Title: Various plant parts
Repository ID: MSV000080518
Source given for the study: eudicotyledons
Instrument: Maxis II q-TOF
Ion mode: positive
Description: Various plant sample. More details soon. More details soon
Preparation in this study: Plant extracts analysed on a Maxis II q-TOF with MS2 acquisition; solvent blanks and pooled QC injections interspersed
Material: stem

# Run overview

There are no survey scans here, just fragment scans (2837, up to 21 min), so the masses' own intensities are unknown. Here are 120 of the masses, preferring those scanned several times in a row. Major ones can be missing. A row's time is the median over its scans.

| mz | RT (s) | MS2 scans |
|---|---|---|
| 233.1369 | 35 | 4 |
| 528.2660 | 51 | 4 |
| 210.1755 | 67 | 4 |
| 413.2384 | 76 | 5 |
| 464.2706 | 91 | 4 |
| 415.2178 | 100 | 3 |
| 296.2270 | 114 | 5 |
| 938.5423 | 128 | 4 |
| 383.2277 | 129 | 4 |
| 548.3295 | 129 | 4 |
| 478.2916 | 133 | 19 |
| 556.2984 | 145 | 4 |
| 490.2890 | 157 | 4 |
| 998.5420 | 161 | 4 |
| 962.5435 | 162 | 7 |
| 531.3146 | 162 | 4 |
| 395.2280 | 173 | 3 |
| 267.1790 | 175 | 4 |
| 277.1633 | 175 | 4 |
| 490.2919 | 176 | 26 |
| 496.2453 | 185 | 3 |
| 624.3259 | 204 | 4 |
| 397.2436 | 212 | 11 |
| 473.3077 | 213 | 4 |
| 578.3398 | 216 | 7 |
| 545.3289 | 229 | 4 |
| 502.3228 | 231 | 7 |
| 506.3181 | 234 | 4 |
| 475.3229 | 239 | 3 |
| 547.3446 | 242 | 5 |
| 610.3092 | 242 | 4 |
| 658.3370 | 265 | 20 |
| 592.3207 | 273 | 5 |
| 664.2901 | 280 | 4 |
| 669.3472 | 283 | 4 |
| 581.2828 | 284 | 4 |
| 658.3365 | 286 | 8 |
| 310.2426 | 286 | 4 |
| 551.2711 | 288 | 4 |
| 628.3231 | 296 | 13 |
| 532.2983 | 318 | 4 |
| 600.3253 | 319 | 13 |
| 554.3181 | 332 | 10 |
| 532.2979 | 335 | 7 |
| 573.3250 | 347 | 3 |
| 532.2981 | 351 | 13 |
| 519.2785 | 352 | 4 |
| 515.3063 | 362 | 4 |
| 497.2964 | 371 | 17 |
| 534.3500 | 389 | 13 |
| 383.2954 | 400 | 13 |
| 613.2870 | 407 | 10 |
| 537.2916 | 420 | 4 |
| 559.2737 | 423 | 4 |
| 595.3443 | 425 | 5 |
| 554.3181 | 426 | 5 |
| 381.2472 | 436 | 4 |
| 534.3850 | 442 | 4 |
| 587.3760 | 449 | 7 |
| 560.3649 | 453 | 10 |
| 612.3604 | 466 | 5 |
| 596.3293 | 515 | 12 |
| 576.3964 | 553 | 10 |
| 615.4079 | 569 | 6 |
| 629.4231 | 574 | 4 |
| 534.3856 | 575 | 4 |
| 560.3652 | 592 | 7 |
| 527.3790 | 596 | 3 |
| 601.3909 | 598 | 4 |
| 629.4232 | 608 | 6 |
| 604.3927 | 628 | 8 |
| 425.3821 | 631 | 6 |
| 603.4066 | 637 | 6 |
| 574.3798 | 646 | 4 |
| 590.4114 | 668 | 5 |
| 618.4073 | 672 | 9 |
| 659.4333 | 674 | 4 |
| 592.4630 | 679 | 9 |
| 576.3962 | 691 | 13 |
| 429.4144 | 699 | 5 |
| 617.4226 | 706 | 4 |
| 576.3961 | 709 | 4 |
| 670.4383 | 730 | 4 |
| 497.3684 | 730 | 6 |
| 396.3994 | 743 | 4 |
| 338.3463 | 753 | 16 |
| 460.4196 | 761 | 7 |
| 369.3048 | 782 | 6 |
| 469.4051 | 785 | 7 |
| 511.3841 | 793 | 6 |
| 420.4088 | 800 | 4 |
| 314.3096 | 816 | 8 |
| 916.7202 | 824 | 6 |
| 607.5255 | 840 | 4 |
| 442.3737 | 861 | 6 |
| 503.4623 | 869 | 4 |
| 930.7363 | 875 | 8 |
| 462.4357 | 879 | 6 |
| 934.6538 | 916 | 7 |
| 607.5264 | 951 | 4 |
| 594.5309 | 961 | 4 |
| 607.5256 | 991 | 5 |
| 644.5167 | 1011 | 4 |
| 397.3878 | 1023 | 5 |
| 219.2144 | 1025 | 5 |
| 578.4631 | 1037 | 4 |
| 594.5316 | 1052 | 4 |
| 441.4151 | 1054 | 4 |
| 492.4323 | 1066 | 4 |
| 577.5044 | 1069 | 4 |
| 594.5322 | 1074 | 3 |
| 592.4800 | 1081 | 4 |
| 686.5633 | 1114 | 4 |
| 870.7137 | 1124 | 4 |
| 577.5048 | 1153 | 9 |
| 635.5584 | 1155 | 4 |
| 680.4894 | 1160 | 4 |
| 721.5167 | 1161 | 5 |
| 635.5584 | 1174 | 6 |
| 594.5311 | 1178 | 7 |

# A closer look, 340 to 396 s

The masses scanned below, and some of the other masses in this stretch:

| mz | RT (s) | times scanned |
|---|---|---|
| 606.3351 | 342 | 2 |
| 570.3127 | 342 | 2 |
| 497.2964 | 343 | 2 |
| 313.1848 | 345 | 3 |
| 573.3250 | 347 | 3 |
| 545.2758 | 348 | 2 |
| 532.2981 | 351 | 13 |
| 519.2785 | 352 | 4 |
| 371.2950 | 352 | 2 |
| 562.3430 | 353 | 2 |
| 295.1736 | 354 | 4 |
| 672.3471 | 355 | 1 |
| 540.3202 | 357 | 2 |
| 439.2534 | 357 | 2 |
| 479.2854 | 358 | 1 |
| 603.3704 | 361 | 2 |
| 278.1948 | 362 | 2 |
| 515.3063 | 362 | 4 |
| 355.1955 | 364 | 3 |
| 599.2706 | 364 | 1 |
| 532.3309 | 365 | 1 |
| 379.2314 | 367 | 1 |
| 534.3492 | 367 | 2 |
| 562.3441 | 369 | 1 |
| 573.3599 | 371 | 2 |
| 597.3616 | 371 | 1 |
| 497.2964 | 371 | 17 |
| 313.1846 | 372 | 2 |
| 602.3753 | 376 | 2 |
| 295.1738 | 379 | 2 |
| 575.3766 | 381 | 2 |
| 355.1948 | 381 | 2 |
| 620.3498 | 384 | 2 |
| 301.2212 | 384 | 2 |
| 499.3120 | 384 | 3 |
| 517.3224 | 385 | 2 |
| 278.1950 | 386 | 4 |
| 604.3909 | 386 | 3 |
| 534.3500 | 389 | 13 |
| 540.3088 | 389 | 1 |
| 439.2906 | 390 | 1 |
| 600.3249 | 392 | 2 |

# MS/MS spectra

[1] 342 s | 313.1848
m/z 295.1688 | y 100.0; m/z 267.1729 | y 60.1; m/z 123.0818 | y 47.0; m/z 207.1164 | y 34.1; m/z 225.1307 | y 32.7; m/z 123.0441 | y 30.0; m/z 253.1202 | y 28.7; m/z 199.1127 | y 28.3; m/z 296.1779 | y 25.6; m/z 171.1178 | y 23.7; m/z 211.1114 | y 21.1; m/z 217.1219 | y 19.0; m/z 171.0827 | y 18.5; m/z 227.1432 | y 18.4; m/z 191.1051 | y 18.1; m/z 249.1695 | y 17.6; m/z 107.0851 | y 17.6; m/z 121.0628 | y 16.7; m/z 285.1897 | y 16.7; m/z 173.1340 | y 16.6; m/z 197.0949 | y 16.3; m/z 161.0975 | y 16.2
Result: Losses from the precursor: CO to 285.1897, CH2O2 + H2O to 249.1695. By mass alone: 123.0818 C8H11O+. Formula: undetermined. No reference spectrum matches.

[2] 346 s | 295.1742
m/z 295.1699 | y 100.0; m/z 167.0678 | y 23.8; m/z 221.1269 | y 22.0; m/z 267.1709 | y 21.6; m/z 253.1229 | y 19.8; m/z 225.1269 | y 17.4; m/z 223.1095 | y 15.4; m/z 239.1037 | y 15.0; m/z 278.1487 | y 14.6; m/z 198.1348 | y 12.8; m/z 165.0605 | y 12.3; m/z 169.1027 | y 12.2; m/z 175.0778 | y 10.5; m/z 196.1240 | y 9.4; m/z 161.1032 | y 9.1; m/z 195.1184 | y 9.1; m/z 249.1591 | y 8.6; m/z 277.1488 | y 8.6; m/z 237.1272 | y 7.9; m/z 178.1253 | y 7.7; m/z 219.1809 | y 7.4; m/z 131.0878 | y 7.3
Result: Losses from the precursor: NH3 to 278.1487. Formula candidates: C14H23N4O3+, score 0.32. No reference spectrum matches.

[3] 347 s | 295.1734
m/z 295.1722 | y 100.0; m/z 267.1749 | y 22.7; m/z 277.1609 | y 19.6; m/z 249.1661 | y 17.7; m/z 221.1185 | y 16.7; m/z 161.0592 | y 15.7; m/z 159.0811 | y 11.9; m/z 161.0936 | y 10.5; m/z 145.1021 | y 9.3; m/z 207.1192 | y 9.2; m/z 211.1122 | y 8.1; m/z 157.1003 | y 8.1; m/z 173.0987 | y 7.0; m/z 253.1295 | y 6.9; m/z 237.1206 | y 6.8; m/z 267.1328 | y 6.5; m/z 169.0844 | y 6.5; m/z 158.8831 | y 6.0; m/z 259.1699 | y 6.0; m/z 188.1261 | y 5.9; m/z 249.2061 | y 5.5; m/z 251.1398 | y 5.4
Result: Tentative composition C13H27O7+. Possibly formed in the source.

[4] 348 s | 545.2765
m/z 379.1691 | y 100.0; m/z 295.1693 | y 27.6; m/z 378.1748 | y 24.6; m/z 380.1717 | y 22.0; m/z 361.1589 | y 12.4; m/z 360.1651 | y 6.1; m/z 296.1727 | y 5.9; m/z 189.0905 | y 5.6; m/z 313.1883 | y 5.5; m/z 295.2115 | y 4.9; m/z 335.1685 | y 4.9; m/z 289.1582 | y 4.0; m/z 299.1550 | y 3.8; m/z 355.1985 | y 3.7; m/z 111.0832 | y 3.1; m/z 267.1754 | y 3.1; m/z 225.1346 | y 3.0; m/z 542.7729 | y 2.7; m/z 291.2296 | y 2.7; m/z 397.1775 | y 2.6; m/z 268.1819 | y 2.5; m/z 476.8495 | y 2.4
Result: Tentative composition C30H41O9+. This ion alone may not settle the call.

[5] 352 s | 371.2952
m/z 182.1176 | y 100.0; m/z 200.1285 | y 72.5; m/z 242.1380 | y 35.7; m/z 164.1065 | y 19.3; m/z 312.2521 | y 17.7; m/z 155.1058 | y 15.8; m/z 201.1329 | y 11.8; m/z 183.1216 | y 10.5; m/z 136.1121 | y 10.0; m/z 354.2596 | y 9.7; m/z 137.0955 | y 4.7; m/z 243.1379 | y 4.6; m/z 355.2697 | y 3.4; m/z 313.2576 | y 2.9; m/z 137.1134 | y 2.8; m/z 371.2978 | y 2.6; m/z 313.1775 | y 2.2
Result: Tentative composition C20H39N2O4+.
Fragment ions:
136.1121 C9H14N+
137.0955 C9H13O+
155.1058 C9H15O2+
164.1065 C10H14NO+
182.1176 C10H16NO2+
200.1285 C10H18NO3+
242.1380 C12H20NO4+
312.2521 C18H34NO3+ (C2H5NO lost)
354.2596 C20H36NO4+ (NH3 lost)

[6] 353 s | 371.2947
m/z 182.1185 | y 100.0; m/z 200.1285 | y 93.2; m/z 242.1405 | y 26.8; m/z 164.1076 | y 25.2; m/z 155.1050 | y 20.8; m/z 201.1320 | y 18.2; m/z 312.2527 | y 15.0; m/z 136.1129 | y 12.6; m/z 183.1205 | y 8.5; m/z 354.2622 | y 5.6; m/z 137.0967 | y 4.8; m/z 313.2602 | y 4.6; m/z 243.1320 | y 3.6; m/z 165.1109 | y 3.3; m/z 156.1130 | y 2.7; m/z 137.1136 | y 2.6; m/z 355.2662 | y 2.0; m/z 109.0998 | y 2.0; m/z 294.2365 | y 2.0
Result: Tentative composition C20H39N2O4+.
Fragment ions:
136.1129 C9H14N+
137.0967 C9H13O+
155.1050 C9H15O2+
164.1076 C10H14NO+
182.1185 C10H16NO2+
200.1285 C10H18NO3+
242.1405 C12H20NO4+
312.2527 C18H34NO3+ (C2H5NO lost)
354.2622 C20H36NO4+ (NH3 lost)

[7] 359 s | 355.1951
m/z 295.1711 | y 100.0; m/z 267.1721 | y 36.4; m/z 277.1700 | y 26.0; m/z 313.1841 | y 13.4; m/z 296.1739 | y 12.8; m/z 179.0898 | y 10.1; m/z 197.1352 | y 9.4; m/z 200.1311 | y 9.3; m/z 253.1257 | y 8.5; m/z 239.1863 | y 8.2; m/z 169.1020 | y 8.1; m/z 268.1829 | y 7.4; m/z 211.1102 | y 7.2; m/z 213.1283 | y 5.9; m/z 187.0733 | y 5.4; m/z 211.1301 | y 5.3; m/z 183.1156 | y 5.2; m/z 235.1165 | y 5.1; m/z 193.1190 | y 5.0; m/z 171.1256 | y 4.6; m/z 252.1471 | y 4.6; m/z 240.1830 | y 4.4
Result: Tentative composition C15H31O9+. Possibly formed in the source.
Fragment ions:
169.1020 C13H13+
179.0898 C7H15O5+
183.1156 C14H15+
187.0733 C12H11O2+
211.1301 C12H19O3+
235.1165 C10H19O6+
253.1257 C10H21O7+
313.1841 C13H29O8+ (C2H2O lost)

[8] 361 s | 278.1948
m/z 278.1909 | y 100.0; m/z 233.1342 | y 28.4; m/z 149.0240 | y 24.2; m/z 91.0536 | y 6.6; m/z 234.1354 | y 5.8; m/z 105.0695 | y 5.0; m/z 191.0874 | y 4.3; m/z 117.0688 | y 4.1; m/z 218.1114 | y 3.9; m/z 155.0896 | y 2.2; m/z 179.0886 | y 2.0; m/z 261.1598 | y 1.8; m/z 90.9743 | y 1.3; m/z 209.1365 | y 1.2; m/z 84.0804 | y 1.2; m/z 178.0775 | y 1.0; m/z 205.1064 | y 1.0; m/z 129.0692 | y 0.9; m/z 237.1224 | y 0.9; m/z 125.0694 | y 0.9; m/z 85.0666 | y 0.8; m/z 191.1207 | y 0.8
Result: Formula candidates: C17H28NS+, score 0.70. Top candidate: [M+H]+ of C17H27NS. Under C17H28NS+: assigned product ions: 233.1342 C15H21S+, 209.1365 C13H21S+, 191.0874 C12H15S+, 179.0886 C11H15S+, 155.0896 C9H15S+, 117.0688 C9H9+, 105.0695 C8H9+, 91.0536 C7H7+, 84.0804 C5H10N+. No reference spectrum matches.

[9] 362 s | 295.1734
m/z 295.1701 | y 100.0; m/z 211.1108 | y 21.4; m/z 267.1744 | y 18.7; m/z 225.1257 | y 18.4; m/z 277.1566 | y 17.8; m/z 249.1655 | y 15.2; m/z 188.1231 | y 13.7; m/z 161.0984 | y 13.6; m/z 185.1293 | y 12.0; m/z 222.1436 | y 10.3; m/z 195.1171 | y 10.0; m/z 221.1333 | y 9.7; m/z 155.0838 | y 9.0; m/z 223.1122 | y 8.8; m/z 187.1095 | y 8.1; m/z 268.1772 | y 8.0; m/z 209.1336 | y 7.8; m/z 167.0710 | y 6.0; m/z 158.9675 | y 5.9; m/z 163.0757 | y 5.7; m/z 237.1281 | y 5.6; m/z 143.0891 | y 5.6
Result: Losses from the precursor: CH2O2 to 249.1655. Formula: undetermined. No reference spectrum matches.

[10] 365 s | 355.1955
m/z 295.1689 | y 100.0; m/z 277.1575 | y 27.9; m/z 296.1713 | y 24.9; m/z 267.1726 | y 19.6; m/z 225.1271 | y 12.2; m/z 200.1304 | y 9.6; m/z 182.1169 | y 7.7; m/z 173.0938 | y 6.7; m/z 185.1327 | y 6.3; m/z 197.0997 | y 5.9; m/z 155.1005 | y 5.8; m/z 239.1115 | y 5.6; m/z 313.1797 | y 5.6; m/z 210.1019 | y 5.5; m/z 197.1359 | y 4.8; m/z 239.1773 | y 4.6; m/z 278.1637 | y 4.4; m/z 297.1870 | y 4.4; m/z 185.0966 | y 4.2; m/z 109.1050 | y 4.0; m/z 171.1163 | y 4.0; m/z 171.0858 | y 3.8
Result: Tentative composition C22H27O4+.
Fragment ions:
173.0938 C12H13O+
185.0966 C13H13O+
185.1327 C14H17+
225.1271 C16H17O+
239.1773 C18H23+
267.1726 C19H23O+ (C3H4O3 lost)
277.1575 C20H21O+ (C2H6O3 lost)
297.1870 C20H25O2+ (C2H2O2 lost)
313.1797 C20H25O3+ (C2H2O lost)

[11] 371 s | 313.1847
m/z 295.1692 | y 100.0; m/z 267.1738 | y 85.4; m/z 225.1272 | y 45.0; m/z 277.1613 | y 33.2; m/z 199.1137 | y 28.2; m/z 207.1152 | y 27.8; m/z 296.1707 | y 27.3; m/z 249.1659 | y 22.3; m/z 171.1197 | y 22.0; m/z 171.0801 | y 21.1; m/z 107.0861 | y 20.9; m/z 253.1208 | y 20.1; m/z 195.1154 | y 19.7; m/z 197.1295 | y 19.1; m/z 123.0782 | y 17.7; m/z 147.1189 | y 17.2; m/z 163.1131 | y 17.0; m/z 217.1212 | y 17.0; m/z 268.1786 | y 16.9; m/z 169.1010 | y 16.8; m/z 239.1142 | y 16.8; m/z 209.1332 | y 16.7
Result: Losses from the precursor: 2 H2O to 277.1613, CH2O2 + H2O to 249.1659. By mass alone: 107.0861 C8H11+. Formula: undetermined. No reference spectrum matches.

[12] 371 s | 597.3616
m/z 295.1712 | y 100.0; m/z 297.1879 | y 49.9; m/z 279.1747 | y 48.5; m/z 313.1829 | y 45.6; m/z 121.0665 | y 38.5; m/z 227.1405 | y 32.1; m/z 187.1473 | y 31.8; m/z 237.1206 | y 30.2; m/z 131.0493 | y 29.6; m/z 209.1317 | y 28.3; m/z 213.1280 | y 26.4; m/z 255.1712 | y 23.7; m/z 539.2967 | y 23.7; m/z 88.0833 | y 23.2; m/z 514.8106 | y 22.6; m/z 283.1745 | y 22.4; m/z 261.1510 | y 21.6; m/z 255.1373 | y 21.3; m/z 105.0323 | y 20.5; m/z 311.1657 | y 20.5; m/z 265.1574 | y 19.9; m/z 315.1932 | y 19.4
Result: Formula: undetermined. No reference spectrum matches.

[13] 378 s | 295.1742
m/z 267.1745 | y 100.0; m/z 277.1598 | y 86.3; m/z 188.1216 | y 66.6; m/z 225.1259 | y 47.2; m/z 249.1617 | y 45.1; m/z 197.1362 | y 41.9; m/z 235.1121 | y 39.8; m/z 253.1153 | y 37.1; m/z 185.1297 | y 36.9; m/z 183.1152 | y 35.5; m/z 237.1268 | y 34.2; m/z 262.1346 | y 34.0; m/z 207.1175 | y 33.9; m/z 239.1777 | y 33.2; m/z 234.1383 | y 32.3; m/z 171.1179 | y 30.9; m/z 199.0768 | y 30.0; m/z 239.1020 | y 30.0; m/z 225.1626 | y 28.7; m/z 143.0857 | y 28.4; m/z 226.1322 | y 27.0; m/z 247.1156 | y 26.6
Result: Formula candidates: C17H27O2S+, score 0.10. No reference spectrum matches.

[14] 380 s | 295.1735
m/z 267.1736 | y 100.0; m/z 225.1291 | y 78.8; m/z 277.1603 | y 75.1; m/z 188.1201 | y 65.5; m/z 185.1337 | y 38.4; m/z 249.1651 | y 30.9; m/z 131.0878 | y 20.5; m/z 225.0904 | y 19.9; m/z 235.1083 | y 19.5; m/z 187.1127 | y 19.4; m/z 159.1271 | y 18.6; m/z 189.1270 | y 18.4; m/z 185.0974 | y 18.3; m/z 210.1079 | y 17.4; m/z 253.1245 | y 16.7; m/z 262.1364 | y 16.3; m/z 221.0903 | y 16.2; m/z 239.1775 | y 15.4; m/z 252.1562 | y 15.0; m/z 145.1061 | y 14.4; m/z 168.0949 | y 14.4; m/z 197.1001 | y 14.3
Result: Tentative composition C20H23O2+.
Fragment ions:
185.0974 C13H13O+
185.1337 C14H17+
187.1127 C13H15O+
189.1270 C13H17O+
225.0904 C15H13O2+ (C5H10 lost)
225.1291 C16H17O+ (C4H6O lost)
239.1775 C18H23+ (C2O2 lost)
249.1651 C19H21+ (CH2O2 lost)
253.1245 C17H17O2+ (C3H6 lost)
267.1736 C19H23O+ (CO lost)
277.1603 C20H21O+ (H2O lost)

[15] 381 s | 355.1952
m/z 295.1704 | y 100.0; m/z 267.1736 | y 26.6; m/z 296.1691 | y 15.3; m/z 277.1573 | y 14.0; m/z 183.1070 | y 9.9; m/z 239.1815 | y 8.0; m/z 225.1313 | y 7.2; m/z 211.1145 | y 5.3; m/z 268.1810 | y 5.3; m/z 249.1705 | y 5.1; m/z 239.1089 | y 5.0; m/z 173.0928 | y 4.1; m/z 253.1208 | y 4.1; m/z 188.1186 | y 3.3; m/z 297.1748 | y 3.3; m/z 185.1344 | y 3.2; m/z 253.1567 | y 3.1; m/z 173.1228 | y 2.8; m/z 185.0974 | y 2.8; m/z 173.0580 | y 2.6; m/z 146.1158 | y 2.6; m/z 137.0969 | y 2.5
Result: Tentative composition C22H27O4+.
Fragment ions:
239.1089 C16H15O2+
239.1815 C18H23+
253.1208 C17H17O2+
267.1736 C19H23O+ (C3H4O3 lost)
277.1573 C20H21O+ (C2H6O3 lost)

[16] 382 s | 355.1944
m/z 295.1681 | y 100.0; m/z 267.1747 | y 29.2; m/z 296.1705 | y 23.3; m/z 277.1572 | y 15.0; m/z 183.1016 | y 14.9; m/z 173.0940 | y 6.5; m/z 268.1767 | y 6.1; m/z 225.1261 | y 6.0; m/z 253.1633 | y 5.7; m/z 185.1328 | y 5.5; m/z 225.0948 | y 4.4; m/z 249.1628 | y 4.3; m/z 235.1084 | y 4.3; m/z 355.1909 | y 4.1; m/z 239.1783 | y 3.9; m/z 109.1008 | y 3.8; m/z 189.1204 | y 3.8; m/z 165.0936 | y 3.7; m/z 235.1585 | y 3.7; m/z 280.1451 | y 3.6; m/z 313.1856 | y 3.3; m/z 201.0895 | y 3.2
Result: Tentative composition C22H27O4+.
Fragment ions:
173.0940 C12H13O+
183.1016 C10H15O3+
185.1328 C14H17+
225.1261 C16H17O+
235.1084 C17H15O+
249.1628 C19H21+
267.1747 C19H23O+ (C3H4O3 lost)
277.1572 C20H21O+ (C2H6O3 lost)
355.1909 C22H27O4+ (precursor)

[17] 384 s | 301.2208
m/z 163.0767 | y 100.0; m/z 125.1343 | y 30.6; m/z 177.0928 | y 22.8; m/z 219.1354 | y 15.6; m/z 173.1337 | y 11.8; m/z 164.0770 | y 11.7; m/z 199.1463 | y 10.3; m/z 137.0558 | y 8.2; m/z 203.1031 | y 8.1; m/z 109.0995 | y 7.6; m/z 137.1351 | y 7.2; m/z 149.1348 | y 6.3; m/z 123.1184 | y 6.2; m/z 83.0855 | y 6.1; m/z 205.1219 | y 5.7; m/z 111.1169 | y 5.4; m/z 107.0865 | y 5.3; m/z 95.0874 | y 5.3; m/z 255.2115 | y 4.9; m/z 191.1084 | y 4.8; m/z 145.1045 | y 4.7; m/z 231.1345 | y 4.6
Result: By mass alone: 123.1184 C9H15+, 111.1169 C8H15+, 107.0865 C8H11+, 83.0855 C6H11+. Formula: undetermined. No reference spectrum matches.

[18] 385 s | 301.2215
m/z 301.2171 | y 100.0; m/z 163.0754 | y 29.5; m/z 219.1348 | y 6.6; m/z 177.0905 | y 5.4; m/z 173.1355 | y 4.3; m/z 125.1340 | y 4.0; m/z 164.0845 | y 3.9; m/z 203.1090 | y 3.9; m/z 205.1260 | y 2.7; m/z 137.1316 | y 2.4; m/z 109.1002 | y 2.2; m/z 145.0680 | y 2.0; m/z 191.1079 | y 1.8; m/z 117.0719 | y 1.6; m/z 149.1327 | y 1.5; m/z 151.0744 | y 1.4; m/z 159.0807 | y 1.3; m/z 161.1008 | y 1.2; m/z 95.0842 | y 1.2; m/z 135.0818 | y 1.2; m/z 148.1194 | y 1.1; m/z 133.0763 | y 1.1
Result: By mass alone: 125.1340 C9H17+. Formula candidates: C17H33O2S+, score 0.32. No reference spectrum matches.

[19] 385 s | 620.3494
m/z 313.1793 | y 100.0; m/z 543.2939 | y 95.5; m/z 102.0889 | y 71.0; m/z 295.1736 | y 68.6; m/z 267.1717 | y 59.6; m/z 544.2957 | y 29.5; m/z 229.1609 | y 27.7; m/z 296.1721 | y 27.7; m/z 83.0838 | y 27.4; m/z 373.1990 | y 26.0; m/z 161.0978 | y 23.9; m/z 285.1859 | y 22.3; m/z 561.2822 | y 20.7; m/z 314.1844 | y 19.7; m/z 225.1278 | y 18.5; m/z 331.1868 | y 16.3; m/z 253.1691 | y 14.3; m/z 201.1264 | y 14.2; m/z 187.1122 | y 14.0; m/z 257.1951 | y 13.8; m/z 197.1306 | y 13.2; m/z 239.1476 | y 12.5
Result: Tentative composition C33H50NO10+. This scan alone may not settle the call.
Fragment ions:
83.0838 C6H11+
187.1122 C13H15O+
197.1306 C15H17+
201.1264 C14H17O+
225.1278 C16H17O+
229.1609 C16H21O+
239.1476 C10H23O6+
267.1717 C19H23O+
285.1859 C19H25O2+
296.1721 C12H26NO7+
313.1793 C20H25O3+
331.1868 C20H27O4+
373.1990 C22H29O5+
543.2939 C31H43O8+ (C2H7NO2 lost)

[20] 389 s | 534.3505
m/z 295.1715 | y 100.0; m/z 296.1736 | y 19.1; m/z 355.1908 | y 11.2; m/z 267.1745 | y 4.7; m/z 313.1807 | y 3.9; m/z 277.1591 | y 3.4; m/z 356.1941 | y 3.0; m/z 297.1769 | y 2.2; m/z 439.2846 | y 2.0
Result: Formula candidates: C27H53NO7P+, score 0.09. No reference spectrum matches.

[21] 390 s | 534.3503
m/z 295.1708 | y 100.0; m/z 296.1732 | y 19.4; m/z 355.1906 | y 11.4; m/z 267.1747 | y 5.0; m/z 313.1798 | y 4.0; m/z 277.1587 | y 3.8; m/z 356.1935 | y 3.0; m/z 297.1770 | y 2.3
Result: Tentative composition C31H49O7+. The selected precursor is its M+1 isotope peak.

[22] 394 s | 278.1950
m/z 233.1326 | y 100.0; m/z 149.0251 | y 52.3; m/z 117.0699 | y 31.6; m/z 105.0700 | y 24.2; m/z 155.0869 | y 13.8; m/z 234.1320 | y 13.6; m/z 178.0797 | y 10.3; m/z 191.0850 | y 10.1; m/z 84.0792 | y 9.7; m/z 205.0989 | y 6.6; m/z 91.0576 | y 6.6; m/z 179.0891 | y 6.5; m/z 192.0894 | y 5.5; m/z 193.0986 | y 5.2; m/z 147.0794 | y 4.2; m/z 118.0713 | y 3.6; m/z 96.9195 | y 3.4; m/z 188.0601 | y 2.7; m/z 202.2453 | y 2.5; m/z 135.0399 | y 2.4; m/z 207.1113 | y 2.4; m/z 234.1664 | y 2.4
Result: Formula candidates: C17H28NS+, score 0.55. Top candidate: [M+H]+ of C17H27NS. Under C17H28NS+: assigned product ions: 234.1320 C14H20NS+, 233.1326 C15H21S+, 179.0891 C11H15S+, 155.0869 C9H15S+, 117.0699 C9H9+, 105.0700 C8H9+, 91.0576 C4H11S+, 84.0792 C5H10N+. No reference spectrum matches.

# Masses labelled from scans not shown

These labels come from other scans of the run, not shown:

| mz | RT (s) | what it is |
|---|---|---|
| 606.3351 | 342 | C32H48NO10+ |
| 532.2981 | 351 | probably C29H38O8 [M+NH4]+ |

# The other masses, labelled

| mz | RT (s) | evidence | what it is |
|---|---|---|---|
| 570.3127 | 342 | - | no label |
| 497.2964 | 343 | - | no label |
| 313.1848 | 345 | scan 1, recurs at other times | no label (perhaps background, or a peak's tail) |
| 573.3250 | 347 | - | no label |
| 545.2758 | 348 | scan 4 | tentatively C30H41O9+ |
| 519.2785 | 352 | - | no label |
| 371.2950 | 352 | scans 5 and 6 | tentatively C20H39N2O4+ |
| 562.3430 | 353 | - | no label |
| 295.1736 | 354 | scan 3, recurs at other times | tentatively C13H27O7+ (perhaps background, or a peak's tail) |
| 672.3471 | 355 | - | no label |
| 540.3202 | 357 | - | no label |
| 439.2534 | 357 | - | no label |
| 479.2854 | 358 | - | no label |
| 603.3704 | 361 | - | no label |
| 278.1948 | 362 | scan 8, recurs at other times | no label (perhaps background, or a peak's tail) |
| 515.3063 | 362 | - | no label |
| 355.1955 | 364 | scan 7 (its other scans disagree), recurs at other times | tentatively C15H31O9+ (perhaps background, or a peak's tail) |
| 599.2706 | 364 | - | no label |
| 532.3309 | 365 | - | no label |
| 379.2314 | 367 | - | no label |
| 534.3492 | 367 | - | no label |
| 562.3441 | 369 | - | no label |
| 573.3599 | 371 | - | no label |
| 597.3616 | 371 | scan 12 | no label |
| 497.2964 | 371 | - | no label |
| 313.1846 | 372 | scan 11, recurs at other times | no label (perhaps background, or a peak's tail) |
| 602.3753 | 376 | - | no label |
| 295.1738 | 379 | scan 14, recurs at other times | tentatively C20H23O2+ (perhaps background, or a peak's tail) |
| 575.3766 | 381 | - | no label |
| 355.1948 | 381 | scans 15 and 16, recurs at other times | tentatively C22H27O4+ (perhaps background, or a peak's tail) |
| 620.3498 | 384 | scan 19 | tentatively C33H50NO10+ |
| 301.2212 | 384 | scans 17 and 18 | no label |
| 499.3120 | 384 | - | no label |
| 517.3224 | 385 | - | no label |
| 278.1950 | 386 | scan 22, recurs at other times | no label (perhaps background, or a peak's tail) |
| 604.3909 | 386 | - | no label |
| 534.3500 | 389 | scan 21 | perhaps an isotope peak of C31H49O7+ |
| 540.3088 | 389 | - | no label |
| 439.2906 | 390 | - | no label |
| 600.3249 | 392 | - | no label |